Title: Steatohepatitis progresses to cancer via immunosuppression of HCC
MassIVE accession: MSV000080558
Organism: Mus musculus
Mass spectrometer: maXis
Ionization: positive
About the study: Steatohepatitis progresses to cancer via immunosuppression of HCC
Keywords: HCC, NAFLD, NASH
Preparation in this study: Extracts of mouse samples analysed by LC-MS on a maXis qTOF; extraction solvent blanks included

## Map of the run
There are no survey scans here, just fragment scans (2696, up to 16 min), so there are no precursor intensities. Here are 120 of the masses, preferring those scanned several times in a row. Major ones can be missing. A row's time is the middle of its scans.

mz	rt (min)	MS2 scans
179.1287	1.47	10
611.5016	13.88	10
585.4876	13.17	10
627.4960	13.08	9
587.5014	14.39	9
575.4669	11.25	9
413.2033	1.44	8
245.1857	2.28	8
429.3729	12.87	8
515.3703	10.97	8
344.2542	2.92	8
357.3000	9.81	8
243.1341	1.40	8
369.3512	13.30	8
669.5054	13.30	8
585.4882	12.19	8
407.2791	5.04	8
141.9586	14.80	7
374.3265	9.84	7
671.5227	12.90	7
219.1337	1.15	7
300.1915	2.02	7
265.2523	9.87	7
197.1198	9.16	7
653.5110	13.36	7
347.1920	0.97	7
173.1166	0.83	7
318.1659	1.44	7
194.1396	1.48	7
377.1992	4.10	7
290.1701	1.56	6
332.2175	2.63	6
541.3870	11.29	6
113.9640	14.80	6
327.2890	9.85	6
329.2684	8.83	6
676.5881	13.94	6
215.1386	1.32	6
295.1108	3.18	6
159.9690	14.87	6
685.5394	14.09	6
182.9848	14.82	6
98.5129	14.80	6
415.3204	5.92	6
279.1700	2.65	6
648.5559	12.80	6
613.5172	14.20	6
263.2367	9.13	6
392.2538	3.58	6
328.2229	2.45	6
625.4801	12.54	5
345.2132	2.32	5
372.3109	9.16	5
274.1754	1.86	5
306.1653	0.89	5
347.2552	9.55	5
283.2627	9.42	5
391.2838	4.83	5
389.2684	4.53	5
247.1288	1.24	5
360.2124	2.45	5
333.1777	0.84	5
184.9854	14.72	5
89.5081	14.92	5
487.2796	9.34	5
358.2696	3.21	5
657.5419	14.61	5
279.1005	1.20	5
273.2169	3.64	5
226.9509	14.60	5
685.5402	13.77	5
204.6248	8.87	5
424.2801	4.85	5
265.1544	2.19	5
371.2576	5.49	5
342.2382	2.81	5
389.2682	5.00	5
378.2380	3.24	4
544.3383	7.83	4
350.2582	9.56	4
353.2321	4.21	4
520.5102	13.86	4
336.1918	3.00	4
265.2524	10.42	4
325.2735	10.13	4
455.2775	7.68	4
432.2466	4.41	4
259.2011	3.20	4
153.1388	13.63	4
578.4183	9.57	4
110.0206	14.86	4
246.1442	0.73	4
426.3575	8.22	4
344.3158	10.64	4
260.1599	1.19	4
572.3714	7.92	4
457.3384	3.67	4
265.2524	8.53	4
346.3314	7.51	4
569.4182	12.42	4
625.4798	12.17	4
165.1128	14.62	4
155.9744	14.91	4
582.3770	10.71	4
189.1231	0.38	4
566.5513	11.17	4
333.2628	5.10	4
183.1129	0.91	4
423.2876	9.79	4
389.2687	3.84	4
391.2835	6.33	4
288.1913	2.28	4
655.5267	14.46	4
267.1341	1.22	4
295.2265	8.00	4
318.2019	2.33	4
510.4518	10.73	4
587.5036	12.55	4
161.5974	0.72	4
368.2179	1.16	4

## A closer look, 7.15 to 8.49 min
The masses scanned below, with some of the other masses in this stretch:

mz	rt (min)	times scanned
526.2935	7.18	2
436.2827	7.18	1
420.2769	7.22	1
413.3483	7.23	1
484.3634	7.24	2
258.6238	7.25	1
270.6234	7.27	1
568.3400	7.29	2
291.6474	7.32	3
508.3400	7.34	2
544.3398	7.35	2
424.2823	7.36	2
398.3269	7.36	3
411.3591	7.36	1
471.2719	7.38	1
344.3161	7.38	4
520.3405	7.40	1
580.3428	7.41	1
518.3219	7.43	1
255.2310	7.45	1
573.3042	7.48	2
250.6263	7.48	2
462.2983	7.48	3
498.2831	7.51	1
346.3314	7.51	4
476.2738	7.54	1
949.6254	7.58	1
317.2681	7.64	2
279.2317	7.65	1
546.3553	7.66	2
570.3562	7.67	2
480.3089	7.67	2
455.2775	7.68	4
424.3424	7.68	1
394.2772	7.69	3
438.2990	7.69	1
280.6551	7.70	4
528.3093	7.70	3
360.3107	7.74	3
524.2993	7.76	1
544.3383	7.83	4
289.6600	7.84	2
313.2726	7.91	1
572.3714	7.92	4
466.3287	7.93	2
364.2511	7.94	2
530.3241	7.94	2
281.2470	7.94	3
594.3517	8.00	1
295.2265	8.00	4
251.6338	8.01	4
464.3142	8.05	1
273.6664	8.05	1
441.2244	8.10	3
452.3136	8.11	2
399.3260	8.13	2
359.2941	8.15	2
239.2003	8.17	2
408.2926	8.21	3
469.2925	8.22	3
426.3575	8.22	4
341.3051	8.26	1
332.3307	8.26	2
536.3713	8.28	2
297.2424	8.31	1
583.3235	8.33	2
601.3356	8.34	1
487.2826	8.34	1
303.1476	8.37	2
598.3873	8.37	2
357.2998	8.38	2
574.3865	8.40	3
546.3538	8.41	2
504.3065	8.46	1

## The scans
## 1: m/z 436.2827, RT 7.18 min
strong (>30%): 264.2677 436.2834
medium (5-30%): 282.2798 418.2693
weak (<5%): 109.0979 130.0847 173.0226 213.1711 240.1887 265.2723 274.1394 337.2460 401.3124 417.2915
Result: Tentative composition C21H43NO6P+. Estimated probability 0.85.

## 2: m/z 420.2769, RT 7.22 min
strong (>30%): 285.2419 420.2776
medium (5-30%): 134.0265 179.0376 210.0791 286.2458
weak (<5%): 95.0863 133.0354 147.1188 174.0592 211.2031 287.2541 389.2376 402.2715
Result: C21H42NO5S+; most likely C21H41NO5S as [M+H]+. No structure assigned. Estimated probability 0.77.
Ranked candidates for C21H41NO5S [M+H]+: CCCCCCCCCCCCCC(=O)OCC(O)CSCC(NC)C(=O)O (in silico) (16%); other (84%)

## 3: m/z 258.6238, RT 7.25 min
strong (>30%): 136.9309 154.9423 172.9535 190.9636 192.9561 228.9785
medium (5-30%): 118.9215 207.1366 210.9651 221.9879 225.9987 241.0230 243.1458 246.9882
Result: Reads as inorganic or metal-containing ion. Estimated probability 0.80.

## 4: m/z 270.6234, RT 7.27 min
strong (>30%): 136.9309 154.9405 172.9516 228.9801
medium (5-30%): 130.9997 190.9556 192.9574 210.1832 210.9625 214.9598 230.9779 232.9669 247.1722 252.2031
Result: Reads as inorganic or metal-containing ion. A better scan would help confirm this. Estimated probability 0.78.

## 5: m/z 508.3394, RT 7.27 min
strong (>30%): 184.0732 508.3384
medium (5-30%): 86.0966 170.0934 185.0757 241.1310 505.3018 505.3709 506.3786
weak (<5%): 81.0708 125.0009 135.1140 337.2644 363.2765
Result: C25H51NO7P+; most likely C25H50NO7P as [M+H]+. No structure assigned. Estimated probability 0.78. Class: Glycerophospholipids.

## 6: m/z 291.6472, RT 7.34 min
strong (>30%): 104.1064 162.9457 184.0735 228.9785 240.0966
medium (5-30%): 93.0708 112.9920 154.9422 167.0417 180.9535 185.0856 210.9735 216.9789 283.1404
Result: Not annotated.

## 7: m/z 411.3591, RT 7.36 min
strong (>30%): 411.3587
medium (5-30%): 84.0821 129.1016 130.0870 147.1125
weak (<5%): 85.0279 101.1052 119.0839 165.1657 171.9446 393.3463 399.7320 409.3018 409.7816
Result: Tentative composition C24H47N2O3+. Estimated probability 0.80.

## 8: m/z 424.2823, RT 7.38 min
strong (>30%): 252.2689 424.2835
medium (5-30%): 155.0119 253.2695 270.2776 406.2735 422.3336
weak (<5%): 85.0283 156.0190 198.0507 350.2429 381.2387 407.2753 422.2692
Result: Neutral losses: H2O to 406.2735. Tentative composition C20H43NO6P+. A better scan would help confirm this. Estimated probability 0.76.

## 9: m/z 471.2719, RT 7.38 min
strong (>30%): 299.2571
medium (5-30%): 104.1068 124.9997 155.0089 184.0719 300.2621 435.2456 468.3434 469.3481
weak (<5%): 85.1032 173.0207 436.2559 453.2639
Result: Probably LPG 15:0, C21H43O9P, as [M+H]+. A better scan would help confirm this. Estimated probability 0.70.

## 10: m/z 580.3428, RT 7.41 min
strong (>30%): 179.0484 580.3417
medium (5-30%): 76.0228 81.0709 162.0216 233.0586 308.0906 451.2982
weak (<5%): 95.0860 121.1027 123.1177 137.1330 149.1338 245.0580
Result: [M+H]+ of C30H49N3O6S; a weak lead is CC(C)=CCCC(C)=CCCC(C)=CCCC(C)=CCSCC(NC(=O)CCC(N)C(=O)O)C(=O)NCC(=O)O or something close to it. Estimated probability 0.65. Class: Carboxylic acids and derivatives.

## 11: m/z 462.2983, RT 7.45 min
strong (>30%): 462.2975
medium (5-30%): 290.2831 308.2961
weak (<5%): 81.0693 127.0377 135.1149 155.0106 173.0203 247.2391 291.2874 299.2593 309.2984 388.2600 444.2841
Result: The ion is C23H45NO6P+.

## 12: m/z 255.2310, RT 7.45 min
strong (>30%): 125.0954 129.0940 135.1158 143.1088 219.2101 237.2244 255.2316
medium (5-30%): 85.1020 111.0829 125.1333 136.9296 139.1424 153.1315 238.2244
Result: Neutral losses: 2 H2O to 219.2101. Tentative composition C16H31O2+.

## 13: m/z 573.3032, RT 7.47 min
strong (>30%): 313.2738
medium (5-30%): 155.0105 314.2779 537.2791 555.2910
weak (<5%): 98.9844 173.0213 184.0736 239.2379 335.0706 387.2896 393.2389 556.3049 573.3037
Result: Probably LPI 16:0, C25H49O12P, as [M+H]+. Estimated probability 0.88.

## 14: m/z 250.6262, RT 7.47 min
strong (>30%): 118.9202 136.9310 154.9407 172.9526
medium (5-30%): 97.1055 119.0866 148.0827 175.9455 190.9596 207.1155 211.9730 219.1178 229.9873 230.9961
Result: Reads as inorganic or metal-containing ion. A better scan would help confirm this. Estimated probability 0.65.

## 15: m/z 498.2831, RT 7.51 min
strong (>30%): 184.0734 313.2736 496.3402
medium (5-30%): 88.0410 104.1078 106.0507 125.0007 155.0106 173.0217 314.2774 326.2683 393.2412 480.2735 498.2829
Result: Neutral losses: H2O to 480.2735. A weak lead: LPS 16:0, C22H44NO9P, [M+H]+. Estimated probability 0.68.

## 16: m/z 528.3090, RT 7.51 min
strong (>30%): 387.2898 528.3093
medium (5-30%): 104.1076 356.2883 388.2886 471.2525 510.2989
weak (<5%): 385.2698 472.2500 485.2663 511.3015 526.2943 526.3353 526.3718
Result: Neutral losses: H2O to 510.2989, C2H8NO4P to 387.2898. Tentative composition C27H47NO7P+. Estimated probability 0.83. Class: Glycerophospholipids.

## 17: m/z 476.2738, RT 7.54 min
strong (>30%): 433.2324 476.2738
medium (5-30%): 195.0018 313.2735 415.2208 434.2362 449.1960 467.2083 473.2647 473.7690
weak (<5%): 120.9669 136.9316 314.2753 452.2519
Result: Probably LPE 16:0, C21H44NO7P, as [M+Na]+. Estimated probability 0.78.

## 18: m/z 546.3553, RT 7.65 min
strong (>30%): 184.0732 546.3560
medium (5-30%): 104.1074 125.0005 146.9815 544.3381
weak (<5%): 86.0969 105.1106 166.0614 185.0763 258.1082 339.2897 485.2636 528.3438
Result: Probably LPC 20:3, C28H52NO7P, as [M+H]+. Estimated probability 0.73.

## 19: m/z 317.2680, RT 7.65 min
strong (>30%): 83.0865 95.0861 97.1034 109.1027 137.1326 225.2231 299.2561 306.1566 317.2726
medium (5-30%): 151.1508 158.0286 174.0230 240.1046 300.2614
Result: The ion is C18H37O4+.

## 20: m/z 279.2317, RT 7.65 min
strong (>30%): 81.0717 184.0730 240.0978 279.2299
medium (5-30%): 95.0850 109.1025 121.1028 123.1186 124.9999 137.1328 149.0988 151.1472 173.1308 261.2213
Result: Neutral losses: H2O to 261.2213. By mass alone: 137.1328 C10H17+, 95.0850 C7H11+.

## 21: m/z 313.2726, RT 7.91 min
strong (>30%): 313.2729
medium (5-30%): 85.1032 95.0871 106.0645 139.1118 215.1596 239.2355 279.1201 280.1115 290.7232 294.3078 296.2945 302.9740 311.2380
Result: Tentative composition C19H37O3+. This spectrum alone may not be enough to confirm it.

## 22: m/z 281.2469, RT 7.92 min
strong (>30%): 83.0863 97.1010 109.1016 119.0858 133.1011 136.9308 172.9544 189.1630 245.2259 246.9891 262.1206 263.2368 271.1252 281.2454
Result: Neutral losses: H2O to 263.2368, 2 H2O to 245.2259. The ion is C18H33O2+.

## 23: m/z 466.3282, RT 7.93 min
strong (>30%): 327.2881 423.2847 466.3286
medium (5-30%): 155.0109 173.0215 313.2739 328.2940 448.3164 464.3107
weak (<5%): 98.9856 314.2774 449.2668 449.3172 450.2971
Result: The ion is C23H49NO6P+. A better scan would help confirm this.

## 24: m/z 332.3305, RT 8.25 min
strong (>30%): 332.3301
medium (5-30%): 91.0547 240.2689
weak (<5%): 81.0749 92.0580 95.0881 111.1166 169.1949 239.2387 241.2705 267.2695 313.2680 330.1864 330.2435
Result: [M]+ of C23H42N; a weak lead is Benzyl-dimethyl-tetradecylammonium, CCCCCCCCCCCCCC[N+](C)(C)Cc1ccccc1 or something close to it. Estimated probability 0.56.

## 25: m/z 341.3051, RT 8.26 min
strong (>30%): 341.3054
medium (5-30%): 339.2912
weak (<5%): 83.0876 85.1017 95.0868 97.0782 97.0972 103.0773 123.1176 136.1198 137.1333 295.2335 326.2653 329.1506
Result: Tentative composition C21H41O3+.

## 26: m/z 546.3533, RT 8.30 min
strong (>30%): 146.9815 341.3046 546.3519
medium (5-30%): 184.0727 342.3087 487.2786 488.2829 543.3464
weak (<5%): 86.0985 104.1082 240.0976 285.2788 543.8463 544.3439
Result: A weak lead: LPC 18:0, C26H54NO7P, [M+Na]+. Estimated probability 0.51.

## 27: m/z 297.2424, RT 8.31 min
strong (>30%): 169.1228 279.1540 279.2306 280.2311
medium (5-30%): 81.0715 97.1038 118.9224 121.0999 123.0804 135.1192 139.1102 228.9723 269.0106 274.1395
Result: The ion is C18H33O3+. Much of the strong signal is not assigned to this ion.

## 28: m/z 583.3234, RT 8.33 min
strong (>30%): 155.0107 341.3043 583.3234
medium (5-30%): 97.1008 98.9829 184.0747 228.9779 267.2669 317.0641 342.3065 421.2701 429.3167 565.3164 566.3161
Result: Neutral losses: C6H10O5 to 421.2701. Probably LPI 18:0, C27H53O12P, as [M+H-H2O]+. Estimated probability 0.79.

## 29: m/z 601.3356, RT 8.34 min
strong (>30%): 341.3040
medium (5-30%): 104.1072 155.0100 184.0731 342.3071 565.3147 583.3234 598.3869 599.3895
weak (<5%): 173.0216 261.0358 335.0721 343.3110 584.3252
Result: Appears at about the same time as scan 28, and the two masses fit one molecule, C27H53O12P, as [M+H-H2O]+ there and [M+H]+ here. Probably LPI 18:0, C27H53O12P, as [M+H]+. Estimated probability 0.81.

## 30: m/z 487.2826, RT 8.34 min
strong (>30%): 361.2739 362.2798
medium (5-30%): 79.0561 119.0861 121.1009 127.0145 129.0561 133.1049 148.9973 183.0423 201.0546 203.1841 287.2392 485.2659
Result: Tentative composition C25H44O7P+. Possibly formed in the source. Estimated probability 0.61.

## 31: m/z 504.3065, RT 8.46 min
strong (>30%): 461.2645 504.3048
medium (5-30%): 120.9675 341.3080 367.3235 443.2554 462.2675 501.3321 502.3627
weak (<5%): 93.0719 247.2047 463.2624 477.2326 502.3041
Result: Probably LPE 18:0, C23H48NO7P, as [M+Na]+. Estimated probability 0.70.

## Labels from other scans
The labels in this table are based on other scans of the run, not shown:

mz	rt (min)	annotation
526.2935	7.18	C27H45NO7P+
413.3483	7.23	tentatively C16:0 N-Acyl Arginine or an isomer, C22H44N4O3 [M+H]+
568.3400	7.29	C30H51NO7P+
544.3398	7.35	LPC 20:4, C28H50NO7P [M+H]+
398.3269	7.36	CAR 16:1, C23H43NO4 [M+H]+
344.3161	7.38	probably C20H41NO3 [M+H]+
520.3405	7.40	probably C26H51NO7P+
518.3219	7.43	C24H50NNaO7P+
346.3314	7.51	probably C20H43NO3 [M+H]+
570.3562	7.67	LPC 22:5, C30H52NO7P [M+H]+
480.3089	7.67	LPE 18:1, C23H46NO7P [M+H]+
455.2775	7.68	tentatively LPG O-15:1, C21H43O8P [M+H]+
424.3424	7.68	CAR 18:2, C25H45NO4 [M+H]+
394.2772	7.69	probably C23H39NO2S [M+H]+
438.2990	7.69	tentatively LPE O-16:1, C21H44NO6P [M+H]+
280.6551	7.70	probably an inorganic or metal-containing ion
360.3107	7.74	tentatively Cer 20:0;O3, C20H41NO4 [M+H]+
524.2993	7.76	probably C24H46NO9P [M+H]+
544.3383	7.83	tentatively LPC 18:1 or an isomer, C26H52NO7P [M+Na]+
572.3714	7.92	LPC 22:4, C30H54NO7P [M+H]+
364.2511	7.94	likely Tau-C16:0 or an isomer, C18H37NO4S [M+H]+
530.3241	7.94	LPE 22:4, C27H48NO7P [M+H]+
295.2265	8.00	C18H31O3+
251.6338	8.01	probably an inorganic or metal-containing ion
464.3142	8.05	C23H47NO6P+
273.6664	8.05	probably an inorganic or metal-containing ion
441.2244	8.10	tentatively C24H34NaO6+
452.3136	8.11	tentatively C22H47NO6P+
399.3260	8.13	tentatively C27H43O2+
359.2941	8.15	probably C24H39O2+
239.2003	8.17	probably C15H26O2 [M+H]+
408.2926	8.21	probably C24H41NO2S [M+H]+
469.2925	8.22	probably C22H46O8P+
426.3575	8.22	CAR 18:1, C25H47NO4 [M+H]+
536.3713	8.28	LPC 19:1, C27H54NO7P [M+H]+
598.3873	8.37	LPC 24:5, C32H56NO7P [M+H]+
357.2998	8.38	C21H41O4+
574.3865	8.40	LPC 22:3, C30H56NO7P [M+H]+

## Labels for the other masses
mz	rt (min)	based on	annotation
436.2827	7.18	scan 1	tentatively C21H43NO6P+
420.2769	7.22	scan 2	probably C21H41NO5S [M+H]+
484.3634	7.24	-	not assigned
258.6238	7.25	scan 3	probably an inorganic or metal-containing ion
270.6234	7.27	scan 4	probably an inorganic or metal-containing ion
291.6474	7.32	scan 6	not assigned
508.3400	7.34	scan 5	probably C25H50NO7P [M+H]+
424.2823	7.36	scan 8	tentatively C20H43NO6P+
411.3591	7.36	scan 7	tentatively C24H47N2O3+
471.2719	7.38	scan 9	likely LPG 15:0, C21H43O9P [M+H]+
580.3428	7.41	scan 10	tentatively CC(C)=CCCC(C)=CCCC(C)=CCCC(C)=CCSCC(NC(=O)CCC(N)C(=O)O)C(=O)NCC(=O)O or an isomer, C30H49N3O6S [M+H]+
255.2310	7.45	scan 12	tentatively C16H31O2+
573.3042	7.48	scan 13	likely LPI 16:0, C25H49O12P [M+H]+
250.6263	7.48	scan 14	probably an inorganic or metal-containing ion
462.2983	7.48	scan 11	probably C23H45NO6P+
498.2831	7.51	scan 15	tentatively LPS 16:0, C22H44NO9P [M+H]+
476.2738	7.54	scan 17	likely LPE 16:0, C21H44NO7P [M+Na]+
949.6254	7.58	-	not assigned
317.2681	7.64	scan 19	probably C18H37O4+
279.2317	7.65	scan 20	not assigned
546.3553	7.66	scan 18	likely LPC 20:3, C28H52NO7P [M+H]+
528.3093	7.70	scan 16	tentatively C27H47NO7P+
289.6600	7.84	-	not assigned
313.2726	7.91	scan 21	tentatively C19H37O3+
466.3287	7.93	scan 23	probably C23H49NO6P+
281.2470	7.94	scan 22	probably C18H33O2+
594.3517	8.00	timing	probably [M+Na]+ of the molecule that gives 572.3714 (LPC 22:4)
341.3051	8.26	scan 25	tentatively C21H41O3+
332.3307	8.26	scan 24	tentatively Benzyl-dimethyl-tetradecylammonium or an isomer, C23H42N [M]+, usually a lab contaminant
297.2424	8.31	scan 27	probably C18H33O3+ (the spectrum may be mixed)
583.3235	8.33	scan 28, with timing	probably [M+H-H2O]+ of the molecule that gives 601.3356 (likely LPI 18:0)
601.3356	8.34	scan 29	likely LPI 18:0, C27H53O12P [M+H]+
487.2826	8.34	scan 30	tentatively C25H44O7P+
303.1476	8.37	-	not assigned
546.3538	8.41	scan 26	tentatively LPC 18:0, C26H54NO7P [M+Na]+
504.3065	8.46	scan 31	likely LPE 18:0, C23H48NO7P [M+Na]+

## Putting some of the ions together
- At 7.92 min, 2 masses probably come from one molecule, LPC 22:4 (C30H54NO7P): 572.3714 [M+H]+ and 594.3517 [M+Na]+.
- At 8.34 min, 2 masses probably come from one molecule, likely LPI 18:0 (C27H53O12P): 601.3356 [M+H]+ and 583.3235 [M+H-H2O]+.